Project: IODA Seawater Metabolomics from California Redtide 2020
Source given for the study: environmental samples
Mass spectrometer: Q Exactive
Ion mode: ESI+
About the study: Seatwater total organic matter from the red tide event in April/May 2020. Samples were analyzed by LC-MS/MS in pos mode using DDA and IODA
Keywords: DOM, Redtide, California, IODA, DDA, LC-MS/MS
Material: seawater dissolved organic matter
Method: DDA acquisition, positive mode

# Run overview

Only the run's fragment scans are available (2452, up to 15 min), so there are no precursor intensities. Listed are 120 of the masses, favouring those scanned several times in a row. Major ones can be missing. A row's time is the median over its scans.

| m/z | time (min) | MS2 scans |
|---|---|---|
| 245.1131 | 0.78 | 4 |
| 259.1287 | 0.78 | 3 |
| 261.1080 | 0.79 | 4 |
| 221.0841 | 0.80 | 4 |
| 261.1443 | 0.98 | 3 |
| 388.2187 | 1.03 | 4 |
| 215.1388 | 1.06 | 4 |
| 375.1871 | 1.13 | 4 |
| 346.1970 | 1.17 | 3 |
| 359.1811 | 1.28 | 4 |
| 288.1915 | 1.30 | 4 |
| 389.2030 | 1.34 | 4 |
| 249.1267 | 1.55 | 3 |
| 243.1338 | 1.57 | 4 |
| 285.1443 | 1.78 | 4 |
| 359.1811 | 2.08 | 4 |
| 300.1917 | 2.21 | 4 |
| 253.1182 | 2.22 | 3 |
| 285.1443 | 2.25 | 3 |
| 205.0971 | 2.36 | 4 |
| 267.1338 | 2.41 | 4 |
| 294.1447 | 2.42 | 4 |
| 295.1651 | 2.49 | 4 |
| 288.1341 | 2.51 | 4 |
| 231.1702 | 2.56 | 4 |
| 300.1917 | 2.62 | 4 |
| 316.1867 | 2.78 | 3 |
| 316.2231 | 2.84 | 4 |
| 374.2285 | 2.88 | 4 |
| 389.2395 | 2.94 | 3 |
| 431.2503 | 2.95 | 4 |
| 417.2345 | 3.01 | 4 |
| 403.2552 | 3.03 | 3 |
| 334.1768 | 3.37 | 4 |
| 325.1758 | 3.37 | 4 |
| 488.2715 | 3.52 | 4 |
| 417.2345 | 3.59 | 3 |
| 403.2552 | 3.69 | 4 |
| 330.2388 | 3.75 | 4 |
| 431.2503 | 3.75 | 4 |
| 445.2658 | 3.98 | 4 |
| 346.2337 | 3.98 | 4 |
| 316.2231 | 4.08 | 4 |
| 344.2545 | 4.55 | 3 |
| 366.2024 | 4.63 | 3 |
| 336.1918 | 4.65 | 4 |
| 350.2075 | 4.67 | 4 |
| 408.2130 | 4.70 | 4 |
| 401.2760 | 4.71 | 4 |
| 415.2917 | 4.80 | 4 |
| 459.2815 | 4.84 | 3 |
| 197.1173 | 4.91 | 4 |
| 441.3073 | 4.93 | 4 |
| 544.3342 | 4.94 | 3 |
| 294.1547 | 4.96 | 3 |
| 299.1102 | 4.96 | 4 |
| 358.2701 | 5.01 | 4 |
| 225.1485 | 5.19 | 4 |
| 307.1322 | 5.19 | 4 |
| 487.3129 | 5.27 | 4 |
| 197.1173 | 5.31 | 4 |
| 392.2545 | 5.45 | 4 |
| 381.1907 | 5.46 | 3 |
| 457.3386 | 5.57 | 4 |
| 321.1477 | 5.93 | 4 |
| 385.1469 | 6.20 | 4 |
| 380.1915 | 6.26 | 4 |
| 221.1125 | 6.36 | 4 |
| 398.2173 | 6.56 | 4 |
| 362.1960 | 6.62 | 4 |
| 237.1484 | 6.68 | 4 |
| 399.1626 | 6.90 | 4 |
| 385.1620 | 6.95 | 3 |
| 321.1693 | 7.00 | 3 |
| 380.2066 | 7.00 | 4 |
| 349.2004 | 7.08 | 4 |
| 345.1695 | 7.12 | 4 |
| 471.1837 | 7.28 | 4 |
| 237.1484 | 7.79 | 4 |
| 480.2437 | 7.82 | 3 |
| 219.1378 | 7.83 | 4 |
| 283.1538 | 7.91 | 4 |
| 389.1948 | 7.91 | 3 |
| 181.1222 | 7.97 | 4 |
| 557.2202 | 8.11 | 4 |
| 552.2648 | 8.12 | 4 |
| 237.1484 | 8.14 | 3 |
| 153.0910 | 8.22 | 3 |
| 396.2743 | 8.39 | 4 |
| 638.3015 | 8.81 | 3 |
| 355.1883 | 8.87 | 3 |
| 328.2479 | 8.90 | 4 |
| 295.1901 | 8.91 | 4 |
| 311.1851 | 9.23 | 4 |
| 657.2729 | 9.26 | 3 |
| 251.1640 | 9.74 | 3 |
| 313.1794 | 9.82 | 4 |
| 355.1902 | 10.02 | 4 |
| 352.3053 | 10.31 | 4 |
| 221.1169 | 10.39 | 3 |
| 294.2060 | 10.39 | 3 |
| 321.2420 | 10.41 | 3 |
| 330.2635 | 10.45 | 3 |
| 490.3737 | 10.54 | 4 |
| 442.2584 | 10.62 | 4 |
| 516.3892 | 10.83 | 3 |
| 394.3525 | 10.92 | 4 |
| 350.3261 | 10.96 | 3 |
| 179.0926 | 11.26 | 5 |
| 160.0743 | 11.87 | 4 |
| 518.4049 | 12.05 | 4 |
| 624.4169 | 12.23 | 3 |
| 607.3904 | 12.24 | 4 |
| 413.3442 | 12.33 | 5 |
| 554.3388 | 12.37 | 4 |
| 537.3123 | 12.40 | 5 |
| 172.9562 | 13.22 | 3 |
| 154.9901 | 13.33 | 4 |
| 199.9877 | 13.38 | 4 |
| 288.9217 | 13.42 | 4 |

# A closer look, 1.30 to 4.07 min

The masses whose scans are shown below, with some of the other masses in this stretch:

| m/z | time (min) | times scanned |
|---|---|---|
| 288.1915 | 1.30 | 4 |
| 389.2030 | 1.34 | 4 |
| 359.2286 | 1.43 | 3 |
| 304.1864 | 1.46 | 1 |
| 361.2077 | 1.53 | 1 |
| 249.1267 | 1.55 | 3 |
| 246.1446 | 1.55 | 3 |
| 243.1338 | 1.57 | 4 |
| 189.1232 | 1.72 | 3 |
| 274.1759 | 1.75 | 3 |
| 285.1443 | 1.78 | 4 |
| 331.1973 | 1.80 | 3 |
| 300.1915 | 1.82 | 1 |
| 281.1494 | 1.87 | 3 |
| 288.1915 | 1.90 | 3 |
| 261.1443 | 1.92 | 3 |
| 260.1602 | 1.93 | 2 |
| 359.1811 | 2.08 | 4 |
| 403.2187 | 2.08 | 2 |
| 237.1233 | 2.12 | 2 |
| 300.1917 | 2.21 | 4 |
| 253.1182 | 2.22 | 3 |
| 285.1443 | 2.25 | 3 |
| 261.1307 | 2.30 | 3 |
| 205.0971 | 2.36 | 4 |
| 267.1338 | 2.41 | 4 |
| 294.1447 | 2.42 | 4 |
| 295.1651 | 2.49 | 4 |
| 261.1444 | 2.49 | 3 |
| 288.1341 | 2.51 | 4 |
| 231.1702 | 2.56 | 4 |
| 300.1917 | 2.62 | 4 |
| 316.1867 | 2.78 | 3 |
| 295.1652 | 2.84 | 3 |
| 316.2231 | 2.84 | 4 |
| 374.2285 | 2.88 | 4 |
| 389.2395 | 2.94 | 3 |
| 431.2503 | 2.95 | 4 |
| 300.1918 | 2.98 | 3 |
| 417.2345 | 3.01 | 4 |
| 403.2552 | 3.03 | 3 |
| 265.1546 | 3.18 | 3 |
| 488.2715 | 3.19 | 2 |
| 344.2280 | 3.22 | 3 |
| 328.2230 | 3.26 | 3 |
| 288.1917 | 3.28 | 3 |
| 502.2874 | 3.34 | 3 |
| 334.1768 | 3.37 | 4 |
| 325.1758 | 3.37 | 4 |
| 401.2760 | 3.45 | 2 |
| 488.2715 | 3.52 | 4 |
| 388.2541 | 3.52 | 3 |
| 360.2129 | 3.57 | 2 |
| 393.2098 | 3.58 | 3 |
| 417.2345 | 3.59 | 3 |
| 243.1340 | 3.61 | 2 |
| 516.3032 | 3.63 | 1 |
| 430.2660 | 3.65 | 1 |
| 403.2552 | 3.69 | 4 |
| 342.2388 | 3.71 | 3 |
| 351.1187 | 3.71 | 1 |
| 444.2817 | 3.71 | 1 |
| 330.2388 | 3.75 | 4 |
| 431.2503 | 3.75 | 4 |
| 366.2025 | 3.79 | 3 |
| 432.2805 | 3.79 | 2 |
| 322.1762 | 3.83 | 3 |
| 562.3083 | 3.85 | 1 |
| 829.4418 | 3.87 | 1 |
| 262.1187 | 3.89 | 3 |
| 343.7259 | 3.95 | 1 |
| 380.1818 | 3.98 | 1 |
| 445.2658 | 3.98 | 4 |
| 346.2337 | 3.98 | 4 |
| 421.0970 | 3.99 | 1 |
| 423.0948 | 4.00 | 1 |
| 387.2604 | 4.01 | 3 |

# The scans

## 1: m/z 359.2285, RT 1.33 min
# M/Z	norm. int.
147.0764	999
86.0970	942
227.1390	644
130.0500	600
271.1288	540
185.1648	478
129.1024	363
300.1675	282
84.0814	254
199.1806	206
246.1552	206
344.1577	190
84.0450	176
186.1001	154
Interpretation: Likely formula C16H30N4O5 ([M+H]+, ion C16H31N4O5+).

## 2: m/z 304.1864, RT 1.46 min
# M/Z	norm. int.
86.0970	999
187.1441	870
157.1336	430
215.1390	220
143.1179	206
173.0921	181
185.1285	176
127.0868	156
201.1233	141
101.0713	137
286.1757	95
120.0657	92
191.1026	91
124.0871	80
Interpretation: Likely formula C13H25N3O5 ([M+H]+, ion C13H26N3O5+).
Possible structures for C13H25N3O5 [M+H]+ (probability): Leu-Ala-Thr, CC(C)CC(N)C(=O)NC(C)C(=O)NC(C(=O)O)C(C)O, p=0.11 | other, p=0.89

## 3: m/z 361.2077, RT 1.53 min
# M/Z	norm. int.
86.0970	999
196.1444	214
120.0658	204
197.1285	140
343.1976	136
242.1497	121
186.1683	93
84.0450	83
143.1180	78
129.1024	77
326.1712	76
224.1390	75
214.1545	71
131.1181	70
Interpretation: Likely formula C15H28N4O6 ([M+H]+, ion C15H29N4O6+).

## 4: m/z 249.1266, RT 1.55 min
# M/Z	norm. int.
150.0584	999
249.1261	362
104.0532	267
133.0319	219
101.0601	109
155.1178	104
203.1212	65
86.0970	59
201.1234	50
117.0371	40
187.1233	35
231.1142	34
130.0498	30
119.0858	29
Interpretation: Level 3: related to the [M+H]+ ion of Met-C4:0, CCCC(=O)NC(CCSC)C(=O)O, with +CH3N (+29.0265 Da). Likely C10H20N2O3S, observed as [M+H]+. The link is tentative.

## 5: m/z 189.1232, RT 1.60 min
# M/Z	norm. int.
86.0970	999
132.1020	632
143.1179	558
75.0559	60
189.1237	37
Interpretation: Likely formula C8H16N2O3 ([M+H]+, ion C8H17N2O3+).
Possible structures for C8H16N2O3 [M+H]+ (probability): Gly-Ile, CCC(C)C(NC(=O)CN)C(=O)O, p=0.16 | Gly-Leu, CC(C)CC(NC(=O)CN)C(=O)O, p=0.12 | other, p=0.72

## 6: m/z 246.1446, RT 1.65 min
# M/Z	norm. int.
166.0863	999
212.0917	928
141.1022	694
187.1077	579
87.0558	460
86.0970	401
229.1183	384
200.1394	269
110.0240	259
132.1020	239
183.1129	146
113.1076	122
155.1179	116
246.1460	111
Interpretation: Likely formula C10H19N3O4 ([M+H]+, ion C10H20N3O4+).
Possible structures for C10H19N3O4 [M+H]+ (probability): Asparaginyl-Isoleucine, CCC(C)C(NC(=O)C(N)CC(N)=O)C(=O)O, p=0.18 | Asn-Leu, CC(C)CC(NC(=O)C(N)CC(N)=O)C(=O)O, p=0.04 | other, p=0.78

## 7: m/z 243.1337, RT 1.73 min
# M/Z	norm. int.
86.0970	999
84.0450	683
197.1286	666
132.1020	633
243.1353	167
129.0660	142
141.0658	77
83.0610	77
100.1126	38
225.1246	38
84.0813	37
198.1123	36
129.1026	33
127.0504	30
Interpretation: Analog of Pyroglutamylvaline (CC(C)C(NC(=O)C1CCC(=O)N1)C(=O)O); mass difference +14.0157, +CH2. So [M+H]+ of C11H18N2O4. Suggests one more CH2 (methylated form or homolog). The formula is firmer than the structure.

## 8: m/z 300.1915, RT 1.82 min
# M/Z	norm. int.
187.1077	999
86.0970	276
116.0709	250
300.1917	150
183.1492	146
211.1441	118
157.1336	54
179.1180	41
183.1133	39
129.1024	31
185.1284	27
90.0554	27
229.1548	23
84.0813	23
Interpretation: Likely formula C14H25N3O4 ([M+H]+, ion C14H26N3O4+).

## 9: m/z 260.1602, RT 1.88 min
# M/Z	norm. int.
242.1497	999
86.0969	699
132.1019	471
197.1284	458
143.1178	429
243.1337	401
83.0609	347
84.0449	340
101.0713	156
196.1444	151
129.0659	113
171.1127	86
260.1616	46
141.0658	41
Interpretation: Likely formula C11H21N3O4 ([M+H]+, ion C11H22N3O4+).
Possible structures for C11H21N3O4 [M+H]+ (probability): Gln-Ile, CCC(C)C(NC(=O)C(N)CCC(N)=O)C(=O)O, p=0.10 | Gln-Leu, CC(C)CC(NC(=O)C(N)CCC(N)=O)C(=O)O, p=0.06 | other, p=0.84

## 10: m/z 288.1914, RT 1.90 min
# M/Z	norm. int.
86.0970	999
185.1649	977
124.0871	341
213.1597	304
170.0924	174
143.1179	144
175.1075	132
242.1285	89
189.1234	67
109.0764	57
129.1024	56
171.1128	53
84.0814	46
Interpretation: Likely formula C13H25N3O4 ([M+H]+, ion C13H26N3O4+). Class: Polypeptides.

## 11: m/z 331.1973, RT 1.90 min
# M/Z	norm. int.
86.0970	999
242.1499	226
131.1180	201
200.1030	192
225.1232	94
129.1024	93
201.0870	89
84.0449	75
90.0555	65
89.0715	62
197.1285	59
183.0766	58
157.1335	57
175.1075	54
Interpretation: Likely formula C14H26N4O5 ([M+H]+, ion C14H27N4O5+).
Possible structures for C14H26N4O5 [M+H]+ (probability): Leu-Gln-Ala, CC(C)CC(N)C(=O)NC(CCC(N)=O)C(=O)NC(C)C(=O)O, p=0.16 | Ile-Gln-Ala, CCC(C)C(N)C(=O)NC(CCC(N)=O)C(=O)NC(C)C(=O)O, p=0.13 | other, p=0.71

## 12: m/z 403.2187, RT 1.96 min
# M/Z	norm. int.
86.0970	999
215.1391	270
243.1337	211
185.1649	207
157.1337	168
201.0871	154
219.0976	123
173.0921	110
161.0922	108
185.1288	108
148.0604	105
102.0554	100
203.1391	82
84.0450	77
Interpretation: Likely formula C17H30N4O7 ([M+H]+, ion C17H31N4O7+).

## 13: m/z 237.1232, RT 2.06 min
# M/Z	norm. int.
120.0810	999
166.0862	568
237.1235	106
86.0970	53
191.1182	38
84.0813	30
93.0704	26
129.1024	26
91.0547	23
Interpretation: Likely formula C12H16N2O3 ([M+H]+, ion C12H17N2O3+).
Possible structures for C12H16N2O3 [M+H]+ (probability): Ala-phe, CC(N)C(=O)NC(Cc1ccccc1)C(=O)O, p=0.31 | other, p=0.69

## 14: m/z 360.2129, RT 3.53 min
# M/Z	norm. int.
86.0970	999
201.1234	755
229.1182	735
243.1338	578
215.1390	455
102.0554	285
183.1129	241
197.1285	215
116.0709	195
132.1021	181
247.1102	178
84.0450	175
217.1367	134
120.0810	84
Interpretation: Likely formula C16H29N3O6 ([M+H]+, ion C16H30N3O6+).

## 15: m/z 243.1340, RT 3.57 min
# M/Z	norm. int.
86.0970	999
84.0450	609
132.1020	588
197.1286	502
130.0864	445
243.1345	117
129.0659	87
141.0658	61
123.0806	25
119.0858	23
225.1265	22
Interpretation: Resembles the [M+H]+ spectrum of Pyroglutamylvaline (CC(C)C(NC(=O)C1CCC(=O)N1)C(=O)O, m/z 229.1183); the precursor differs by +CH2. Likely C11H18N2O4, observed as [M+H]+. Suggests one more CH2 (methylated form or homolog). Treat the relationship as a lead only.

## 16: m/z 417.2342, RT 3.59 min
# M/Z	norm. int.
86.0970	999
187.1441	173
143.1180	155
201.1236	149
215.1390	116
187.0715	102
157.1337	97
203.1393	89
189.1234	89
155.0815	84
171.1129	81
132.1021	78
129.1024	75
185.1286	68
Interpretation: Likely formula C18H32N4O7 ([M+H]+, ion C18H33N4O7+).

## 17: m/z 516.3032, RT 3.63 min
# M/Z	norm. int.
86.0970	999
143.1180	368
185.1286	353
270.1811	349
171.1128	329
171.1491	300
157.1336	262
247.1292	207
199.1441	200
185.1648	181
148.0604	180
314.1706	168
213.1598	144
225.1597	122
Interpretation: Likely formula C23H41N5O8 ([M+H]+, ion C23H42N5O8+).

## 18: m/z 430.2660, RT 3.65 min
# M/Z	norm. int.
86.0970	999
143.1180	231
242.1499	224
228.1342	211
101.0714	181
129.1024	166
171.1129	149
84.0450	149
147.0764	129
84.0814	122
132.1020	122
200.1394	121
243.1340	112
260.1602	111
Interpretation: Likely formula C19H35N5O6 ([M+H]+, ion C19H36N5O6+).

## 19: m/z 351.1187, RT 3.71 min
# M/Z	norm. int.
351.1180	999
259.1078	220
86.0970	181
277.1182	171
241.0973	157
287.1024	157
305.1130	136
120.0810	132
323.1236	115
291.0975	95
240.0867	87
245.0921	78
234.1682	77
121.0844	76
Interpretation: Composition C16H19N2O7+; not identified further.

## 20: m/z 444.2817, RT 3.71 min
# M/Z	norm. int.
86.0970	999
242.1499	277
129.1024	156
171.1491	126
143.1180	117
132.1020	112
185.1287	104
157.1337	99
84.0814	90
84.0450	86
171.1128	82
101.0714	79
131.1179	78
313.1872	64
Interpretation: Likely formula C20H37N5O6 ([M+H]+, ion C20H38N5O6+).

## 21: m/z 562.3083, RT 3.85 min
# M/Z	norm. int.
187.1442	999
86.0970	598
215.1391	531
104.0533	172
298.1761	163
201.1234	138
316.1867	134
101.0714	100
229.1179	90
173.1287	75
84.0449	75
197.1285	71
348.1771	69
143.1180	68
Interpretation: Low-mass fragments fit 173.1287 C8H17N2O2+, 143.1180 C7H15N2O+, 101.0714 C4H9N2O+, 86.0970 C5H12N+, 84.0449 C4H6NO+. Tentative formulas, best first: C24H44N5O10+ 0.13.

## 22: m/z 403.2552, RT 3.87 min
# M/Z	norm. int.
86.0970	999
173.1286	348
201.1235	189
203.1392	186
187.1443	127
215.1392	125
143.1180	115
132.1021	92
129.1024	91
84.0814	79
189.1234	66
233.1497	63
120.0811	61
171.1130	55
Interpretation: Ion formula probably C18H35N4O6+.

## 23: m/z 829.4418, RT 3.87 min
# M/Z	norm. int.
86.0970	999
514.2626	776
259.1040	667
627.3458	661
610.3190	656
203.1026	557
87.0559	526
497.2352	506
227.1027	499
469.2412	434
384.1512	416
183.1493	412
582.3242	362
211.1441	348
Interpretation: Low-mass fragments fit 87.0559 C3H7N2O+, 86.0970 C5H12N+.

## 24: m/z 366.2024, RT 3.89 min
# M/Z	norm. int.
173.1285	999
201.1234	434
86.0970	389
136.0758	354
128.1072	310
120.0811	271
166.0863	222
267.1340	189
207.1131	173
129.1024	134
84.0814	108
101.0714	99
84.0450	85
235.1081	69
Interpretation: Tentatively Thr-Val-Phe, CC(C)C(NC(=O)C(N)C(C)O)C(=O)NC(Cc1ccccc1)C(=O)O or a related isomer (C18H27N3O5, [M+H]+). Class: Polypeptides.

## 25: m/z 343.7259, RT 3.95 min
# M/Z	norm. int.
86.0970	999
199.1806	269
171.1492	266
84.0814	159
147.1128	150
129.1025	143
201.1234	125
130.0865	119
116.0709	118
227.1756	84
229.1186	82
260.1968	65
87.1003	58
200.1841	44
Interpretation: Low-mass fragments fit 130.0865 C6H12NO2+, 129.1025 C6H13N2O+, 116.0709 C5H10NO2+, 86.0970 C5H12N+, 84.0814 C5H10N+.

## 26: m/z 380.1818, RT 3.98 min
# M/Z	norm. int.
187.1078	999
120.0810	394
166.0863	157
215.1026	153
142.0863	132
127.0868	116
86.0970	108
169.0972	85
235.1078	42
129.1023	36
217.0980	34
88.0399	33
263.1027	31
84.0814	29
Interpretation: [M+H]+ of C18H25N3O6; probably Asp-Val-Phe, CC(C)C(NC(=O)C(N)CC(=O)O)C(=O)NC(Cc1ccccc1)C(=O)O or a near isomer. Class: Polypeptides.

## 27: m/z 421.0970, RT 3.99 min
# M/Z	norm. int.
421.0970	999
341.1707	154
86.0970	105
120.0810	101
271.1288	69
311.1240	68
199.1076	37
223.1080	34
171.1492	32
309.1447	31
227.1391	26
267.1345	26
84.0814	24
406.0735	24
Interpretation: Low-mass fragments fit 171.1492 C9H19N2O+, 120.0810 C8H10N+, 86.0970 C5H12N+, 84.0814 C5H10N+.

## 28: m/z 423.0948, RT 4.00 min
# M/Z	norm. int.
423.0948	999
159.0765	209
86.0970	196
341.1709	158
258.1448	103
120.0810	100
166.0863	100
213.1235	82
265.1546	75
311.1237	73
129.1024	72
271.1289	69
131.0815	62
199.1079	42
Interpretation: Low-mass fragments fit 159.0765 C6H11N2O3+, 131.0815 C5H11N2O2+, 129.1024 C6H13N2O+, 120.0810 C8H10N+, 86.0970 C5H12N+.

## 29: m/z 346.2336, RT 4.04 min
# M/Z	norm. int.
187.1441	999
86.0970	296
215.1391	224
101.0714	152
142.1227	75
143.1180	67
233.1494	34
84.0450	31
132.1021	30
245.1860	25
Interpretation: Tentatively Thr-Ile-Leu, CCC(C)C(NC(=O)C(N)C(C)O)C(=O)NC(CC(C)C)C(=O)O or a related isomer (C16H31N3O5, [M+H]+). Class: Polypeptides.
Possible structures for C16H31N3O5 [M+H]+ (probability): Thr-Ile-Leu, CCC(C)C(NC(=O)C(N)C(C)O)C(=O)NC(CC(C)C)C(=O)O, p=0.09 | Thr-Ile-Ile, CCC(C)C(NC(=O)C(NC(=O)C(N)C(C)O)C(C)CC)C(=O)O, p=0.05 | Thr-Leu-Leu, CC(C)CC(NC(=O)C(CC(C)C)NC(=O)C(N)C(C)O)C(=O)O, p=0.05 | Thr-Leu-Ile, CCC(C)C(NC(=O)C(CC(C)C)NC(=O)C(N)C(C)O)C(=O)O, p=0.04 | other, p=0.77

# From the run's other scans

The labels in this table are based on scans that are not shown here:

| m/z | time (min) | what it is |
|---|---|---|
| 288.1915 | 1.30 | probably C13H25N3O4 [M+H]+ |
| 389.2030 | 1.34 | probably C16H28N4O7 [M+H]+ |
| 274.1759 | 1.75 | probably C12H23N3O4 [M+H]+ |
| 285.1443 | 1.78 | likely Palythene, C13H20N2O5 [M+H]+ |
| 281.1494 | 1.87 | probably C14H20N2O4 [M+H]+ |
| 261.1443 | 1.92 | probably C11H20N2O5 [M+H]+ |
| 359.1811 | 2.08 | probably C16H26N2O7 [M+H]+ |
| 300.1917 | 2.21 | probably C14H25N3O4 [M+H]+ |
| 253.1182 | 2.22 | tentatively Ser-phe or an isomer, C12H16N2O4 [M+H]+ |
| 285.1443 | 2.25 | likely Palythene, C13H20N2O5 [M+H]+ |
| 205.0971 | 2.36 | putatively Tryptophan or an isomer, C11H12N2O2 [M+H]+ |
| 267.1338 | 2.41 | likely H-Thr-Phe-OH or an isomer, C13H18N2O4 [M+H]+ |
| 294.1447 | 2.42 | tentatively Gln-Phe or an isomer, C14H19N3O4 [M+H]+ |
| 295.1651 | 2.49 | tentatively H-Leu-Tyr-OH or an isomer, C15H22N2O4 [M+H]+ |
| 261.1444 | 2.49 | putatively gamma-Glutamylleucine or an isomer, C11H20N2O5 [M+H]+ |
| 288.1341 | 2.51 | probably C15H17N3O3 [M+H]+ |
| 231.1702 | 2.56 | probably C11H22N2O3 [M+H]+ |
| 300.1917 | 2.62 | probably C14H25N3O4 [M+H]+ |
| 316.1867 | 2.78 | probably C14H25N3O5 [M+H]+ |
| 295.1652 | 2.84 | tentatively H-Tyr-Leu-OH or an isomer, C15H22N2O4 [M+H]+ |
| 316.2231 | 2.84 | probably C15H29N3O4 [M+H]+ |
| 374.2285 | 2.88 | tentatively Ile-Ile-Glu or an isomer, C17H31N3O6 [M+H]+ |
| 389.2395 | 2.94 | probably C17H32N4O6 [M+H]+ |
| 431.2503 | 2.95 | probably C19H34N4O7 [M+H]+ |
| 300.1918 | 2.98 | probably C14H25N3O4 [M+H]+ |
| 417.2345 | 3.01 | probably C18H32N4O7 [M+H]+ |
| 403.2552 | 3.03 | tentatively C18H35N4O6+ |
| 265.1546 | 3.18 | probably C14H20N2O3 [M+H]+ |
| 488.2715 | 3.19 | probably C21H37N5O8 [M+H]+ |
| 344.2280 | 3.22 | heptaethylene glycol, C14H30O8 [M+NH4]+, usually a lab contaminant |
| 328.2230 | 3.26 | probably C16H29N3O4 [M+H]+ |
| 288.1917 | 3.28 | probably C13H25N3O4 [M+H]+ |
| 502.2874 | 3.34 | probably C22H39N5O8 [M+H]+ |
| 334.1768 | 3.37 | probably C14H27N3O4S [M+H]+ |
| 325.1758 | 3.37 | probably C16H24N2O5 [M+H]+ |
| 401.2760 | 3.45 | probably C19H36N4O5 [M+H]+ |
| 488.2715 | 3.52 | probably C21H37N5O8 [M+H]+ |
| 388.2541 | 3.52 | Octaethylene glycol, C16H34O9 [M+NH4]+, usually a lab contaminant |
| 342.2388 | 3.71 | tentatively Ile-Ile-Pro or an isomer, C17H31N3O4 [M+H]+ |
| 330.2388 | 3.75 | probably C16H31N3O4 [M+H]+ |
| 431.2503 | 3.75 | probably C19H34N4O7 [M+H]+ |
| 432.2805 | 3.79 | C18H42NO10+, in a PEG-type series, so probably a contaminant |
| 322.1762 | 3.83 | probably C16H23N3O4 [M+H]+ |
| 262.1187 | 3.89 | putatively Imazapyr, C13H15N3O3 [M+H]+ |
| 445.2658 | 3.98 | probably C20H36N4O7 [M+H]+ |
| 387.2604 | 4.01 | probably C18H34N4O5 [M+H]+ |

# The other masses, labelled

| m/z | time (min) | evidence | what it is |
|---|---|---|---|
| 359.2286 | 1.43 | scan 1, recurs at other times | probably C16H30N4O5 [M+H]+ (perhaps background, or a peak's tail) |
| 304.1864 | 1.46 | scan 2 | probably C13H25N3O5 [M+H]+ |
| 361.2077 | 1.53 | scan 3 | probably C15H28N4O6 [M+H]+ |
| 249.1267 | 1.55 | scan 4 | probably C10H20N2O3S [M+H]+ |
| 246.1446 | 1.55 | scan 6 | probably C10H19N3O4 [M+H]+ |
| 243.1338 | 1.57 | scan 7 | probably C11H18N2O4 [M+H]+ |
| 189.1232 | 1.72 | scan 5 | probably C8H16N2O3 [M+H]+ |
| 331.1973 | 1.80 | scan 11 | probably C14H26N4O5 [M+H]+ |
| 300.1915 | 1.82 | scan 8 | probably C14H25N3O4 [M+H]+ |
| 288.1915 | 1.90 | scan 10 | probably C13H25N3O4 [M+H]+ |
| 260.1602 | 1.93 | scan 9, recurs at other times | probably C11H21N3O4 [M+H]+ (perhaps background, or a peak's tail) |
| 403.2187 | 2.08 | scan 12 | probably C17H30N4O7 [M+H]+ |
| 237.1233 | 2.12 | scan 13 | probably C12H16N2O3 [M+H]+ |
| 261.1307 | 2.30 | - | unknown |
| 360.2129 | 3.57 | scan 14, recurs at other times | probably C16H29N3O6 [M+H]+ (perhaps background, or a peak's tail) |
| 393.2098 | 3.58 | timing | probably [M+Na]+ of the molecule that gives 388.2541 (Octaethylene glycol), usually a lab contaminant |
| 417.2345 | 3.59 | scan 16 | probably C18H32N4O7 [M+H]+ |
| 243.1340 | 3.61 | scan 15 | probably C11H18N2O4 [M+H]+ |
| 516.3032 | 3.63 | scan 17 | probably C23H41N5O8 [M+H]+ |
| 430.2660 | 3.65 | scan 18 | probably C19H35N5O6 [M+H]+ |
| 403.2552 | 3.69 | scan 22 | tentatively C18H35N4O6+ |
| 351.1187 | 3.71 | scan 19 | C16H19N2O7+ |
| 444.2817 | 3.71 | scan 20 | probably C20H37N5O6 [M+H]+ |
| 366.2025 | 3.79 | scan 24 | tentatively Thr-Val-Phe or an isomer, C18H27N3O5 [M+H]+ |
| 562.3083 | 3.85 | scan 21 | unknown |
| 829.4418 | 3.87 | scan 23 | unknown |
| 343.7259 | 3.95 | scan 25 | unknown |
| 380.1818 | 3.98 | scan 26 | likely Asp-Val-Phe or an isomer, C18H25N3O6 [M+H]+ |
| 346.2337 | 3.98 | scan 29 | tentatively Thr-Ile-Leu or an isomer, C16H31N3O5 [M+H]+ |
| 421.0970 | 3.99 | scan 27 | unknown |
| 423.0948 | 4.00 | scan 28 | unknown |

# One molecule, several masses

- At 3.52 min, 2 masses probably come from one molecule, Octaethylene glycol (C16H34O9), usually a lab contaminant: 388.2541 [M+NH4]+ and 393.2098 [M+Na]+.